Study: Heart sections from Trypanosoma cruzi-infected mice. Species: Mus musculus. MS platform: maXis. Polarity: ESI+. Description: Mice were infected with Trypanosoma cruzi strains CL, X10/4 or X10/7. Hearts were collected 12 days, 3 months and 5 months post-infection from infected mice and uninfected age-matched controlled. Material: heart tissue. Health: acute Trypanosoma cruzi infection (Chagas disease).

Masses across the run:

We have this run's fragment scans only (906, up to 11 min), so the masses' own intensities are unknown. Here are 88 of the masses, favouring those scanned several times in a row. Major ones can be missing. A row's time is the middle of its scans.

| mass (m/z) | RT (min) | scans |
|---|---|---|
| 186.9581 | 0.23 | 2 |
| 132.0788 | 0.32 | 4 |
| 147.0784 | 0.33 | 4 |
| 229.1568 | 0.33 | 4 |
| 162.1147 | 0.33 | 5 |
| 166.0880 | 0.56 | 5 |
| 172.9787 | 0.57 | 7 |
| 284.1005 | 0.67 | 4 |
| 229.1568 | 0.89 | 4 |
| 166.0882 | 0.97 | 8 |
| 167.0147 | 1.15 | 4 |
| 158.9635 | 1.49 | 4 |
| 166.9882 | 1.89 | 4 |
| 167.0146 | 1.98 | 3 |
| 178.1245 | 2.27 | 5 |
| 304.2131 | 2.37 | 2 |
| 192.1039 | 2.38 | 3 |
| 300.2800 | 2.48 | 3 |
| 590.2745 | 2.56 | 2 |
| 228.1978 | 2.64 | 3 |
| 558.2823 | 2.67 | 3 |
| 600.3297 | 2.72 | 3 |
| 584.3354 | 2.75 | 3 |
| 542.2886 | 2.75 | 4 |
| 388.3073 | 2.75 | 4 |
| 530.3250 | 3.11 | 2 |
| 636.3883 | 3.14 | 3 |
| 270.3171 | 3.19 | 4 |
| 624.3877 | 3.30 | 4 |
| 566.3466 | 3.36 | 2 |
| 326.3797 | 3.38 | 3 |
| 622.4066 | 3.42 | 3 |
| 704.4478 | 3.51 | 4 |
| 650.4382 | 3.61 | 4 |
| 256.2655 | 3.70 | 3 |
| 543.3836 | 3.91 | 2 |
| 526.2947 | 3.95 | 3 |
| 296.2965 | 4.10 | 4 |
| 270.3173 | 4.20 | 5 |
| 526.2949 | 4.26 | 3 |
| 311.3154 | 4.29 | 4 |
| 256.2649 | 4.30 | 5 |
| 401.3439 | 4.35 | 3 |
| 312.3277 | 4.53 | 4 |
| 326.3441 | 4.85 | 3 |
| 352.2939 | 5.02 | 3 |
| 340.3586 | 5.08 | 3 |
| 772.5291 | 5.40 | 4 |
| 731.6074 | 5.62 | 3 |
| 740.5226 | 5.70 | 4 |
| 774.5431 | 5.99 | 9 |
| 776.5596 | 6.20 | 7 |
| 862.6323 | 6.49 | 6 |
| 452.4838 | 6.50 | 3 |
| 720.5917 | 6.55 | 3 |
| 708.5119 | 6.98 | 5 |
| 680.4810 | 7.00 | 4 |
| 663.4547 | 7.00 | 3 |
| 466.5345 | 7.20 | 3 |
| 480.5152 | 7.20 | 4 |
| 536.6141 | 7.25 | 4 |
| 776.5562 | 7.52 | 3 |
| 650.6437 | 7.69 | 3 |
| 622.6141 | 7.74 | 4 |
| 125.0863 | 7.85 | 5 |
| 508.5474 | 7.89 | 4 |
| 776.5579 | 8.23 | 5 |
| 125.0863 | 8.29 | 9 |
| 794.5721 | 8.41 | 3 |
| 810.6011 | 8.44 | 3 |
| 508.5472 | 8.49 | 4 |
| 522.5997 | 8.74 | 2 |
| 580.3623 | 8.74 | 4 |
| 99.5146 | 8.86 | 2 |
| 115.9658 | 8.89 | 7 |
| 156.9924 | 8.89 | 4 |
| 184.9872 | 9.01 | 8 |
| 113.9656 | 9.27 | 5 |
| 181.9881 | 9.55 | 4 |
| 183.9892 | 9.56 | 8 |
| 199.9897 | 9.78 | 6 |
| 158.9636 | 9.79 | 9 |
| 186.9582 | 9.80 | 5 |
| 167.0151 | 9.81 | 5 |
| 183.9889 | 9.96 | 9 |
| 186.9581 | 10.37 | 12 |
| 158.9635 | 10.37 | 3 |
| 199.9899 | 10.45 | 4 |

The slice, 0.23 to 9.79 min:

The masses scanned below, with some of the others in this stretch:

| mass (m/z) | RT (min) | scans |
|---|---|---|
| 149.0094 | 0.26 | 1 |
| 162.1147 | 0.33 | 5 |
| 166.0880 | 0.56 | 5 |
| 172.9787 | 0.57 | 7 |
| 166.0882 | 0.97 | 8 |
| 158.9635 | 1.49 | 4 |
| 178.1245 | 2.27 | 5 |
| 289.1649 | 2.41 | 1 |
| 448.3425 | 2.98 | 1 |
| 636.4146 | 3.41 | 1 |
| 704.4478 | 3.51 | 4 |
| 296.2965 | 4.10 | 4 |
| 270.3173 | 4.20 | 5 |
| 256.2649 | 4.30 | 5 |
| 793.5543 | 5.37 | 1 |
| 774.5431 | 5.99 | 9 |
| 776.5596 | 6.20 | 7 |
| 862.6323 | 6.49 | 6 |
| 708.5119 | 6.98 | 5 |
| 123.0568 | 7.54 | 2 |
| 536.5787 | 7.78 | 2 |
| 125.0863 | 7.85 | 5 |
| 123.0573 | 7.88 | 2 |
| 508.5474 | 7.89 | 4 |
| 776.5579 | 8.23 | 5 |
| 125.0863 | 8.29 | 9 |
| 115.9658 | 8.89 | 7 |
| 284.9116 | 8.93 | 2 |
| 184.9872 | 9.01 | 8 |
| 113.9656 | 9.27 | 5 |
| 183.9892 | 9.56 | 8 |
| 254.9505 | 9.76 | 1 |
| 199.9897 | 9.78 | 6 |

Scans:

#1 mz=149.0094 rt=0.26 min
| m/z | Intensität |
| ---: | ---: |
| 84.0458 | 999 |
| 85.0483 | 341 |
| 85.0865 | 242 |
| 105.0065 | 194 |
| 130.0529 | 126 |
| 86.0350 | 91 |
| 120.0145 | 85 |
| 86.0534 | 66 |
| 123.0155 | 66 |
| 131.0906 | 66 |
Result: Tentatively Homocysteic acid, NC(CCS(=O)(=O)O)C(=O)O (C4H9NO5S, [M+H-2H2O]+). The selected precursor is its M+1 isotope peak.

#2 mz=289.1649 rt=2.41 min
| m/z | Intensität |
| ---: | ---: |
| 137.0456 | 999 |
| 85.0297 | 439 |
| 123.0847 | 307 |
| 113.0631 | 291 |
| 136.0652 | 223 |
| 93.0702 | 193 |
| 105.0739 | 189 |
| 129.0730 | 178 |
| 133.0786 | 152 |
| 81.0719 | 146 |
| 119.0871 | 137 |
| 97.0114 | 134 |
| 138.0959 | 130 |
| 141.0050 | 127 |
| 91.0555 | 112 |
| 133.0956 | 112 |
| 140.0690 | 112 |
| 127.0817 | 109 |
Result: By mass alone: 93.0702 C7H9+, 91.0555 C7H7+, 85.0297 C4H5O2+.

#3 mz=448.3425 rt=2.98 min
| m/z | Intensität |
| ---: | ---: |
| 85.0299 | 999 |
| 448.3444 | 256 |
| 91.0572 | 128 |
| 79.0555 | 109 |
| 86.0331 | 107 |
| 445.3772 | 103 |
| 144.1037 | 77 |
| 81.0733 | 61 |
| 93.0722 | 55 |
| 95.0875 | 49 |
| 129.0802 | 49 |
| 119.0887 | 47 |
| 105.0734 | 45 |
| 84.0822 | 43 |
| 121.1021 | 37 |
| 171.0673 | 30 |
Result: Ion formula probably C25H47NNaO4+. This ion alone may not settle the call.

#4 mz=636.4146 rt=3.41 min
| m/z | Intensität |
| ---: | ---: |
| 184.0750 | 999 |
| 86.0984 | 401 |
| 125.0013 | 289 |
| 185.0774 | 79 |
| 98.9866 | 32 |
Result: A weak lead: PC 24:2;O, C32H60NO9P, [M+H]+. The selected precursor is its M+2 isotope peak.

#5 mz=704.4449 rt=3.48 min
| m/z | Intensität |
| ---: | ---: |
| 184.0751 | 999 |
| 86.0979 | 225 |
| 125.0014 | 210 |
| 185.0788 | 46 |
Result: A weak lead: PC 28:3;O2, C36H66NO10P, [M+H]+.
Assigned peaks: 184.0751 = C12H10NO+; 86.0979 = C5H12N+

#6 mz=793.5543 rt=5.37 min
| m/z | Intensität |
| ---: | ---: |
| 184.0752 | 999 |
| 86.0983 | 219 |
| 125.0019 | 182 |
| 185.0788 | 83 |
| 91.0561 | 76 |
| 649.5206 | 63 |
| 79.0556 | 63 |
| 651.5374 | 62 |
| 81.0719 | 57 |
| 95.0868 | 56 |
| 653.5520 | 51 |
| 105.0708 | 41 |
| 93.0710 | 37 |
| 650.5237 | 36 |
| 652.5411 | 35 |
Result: By mass alone: 95.0868 C7H11+, 79.0556 C6H7+.

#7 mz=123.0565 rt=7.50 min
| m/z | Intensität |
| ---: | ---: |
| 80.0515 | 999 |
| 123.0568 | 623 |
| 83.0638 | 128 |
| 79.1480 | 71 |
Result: Ion formula probably C6H7N2O+. A better scan would help confirm this. Much of the strong signal is not assigned to this ion.

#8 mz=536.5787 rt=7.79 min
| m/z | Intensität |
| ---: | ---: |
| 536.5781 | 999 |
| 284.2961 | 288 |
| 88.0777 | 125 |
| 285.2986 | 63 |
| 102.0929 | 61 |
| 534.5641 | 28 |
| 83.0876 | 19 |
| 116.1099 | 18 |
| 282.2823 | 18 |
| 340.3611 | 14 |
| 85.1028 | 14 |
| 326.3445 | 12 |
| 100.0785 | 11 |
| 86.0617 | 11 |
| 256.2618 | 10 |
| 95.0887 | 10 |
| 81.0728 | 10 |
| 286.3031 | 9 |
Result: Tentatively N-octadecyloctadecanamide, CCCCCCCCCCCCCCCCCCNC(=O)CCCCCCCCCCCCCCCCC or a related isomer (C36H73NO, [M+H]+). A better scan would help confirm this.
Assigned peaks: 536.5781 = C36H74NO+ precursor; 326.3445 = C21H44NO+; 284.2961 = C18H38NO+

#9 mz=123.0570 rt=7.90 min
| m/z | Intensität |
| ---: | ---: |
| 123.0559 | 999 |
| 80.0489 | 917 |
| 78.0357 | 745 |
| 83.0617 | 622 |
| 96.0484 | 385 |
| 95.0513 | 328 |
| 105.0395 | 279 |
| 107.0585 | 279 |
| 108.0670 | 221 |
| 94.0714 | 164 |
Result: Mass differences fit CH3NO to 78.0357. By mass alone: 83.0617 C4H7N2+.

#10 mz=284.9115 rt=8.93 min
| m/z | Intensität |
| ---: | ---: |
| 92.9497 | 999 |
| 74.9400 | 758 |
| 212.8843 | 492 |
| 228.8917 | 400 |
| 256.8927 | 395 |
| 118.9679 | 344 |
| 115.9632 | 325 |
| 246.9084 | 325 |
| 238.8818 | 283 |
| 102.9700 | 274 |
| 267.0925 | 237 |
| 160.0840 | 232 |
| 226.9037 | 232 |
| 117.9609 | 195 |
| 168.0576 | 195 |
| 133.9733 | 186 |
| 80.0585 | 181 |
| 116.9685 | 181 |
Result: No annotation.

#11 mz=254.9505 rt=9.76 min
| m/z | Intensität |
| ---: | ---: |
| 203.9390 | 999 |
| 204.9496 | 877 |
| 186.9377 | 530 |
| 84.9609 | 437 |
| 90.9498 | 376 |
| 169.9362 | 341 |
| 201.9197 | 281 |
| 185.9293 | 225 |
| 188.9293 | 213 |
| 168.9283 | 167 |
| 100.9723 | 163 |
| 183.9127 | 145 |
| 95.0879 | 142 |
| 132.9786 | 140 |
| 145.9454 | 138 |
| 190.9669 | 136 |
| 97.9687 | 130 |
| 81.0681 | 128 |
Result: No confident match or formula.

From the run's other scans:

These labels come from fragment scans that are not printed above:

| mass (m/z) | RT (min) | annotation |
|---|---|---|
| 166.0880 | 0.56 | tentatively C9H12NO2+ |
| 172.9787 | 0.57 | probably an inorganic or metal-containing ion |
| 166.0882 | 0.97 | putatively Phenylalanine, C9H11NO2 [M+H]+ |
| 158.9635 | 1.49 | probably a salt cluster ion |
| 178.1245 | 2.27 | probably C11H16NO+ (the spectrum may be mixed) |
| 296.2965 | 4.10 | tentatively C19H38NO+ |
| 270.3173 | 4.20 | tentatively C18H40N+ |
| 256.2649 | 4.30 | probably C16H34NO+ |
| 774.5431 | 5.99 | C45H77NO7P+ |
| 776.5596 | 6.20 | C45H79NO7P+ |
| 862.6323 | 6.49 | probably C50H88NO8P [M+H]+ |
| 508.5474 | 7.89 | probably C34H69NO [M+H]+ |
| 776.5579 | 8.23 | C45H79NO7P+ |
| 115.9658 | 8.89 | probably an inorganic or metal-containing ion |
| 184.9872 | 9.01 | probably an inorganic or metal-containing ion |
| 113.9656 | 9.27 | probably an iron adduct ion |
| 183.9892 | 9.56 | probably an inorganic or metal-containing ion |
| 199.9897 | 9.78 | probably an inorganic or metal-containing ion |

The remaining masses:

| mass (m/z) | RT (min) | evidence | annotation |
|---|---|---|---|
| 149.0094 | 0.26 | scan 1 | perhaps an isotope peak of C4H6NO3S+ |
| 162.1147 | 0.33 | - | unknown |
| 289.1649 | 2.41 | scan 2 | unknown |
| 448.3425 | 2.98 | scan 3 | tentatively C25H47NNaO4+ |
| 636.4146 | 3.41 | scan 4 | perhaps an isotope peak of C32H61NO9P+ |
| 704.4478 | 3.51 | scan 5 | tentatively PC 28:3;O2, C36H66NO10P [M+H]+ |
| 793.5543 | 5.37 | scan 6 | unknown |
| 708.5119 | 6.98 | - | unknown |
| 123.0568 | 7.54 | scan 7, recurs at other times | tentatively C6H7N2O+ (the spectrum may be mixed) (perhaps background, or a peak's tail) |
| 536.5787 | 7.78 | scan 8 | tentatively N-octadecyloctadecanamide or an isomer, C36H73NO [M+H]+, usually a lab contaminant |
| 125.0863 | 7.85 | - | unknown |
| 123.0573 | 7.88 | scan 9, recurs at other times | unknown (perhaps background, or a peak's tail) |
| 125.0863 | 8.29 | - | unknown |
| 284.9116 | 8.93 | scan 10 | unknown |
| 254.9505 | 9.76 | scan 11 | unknown |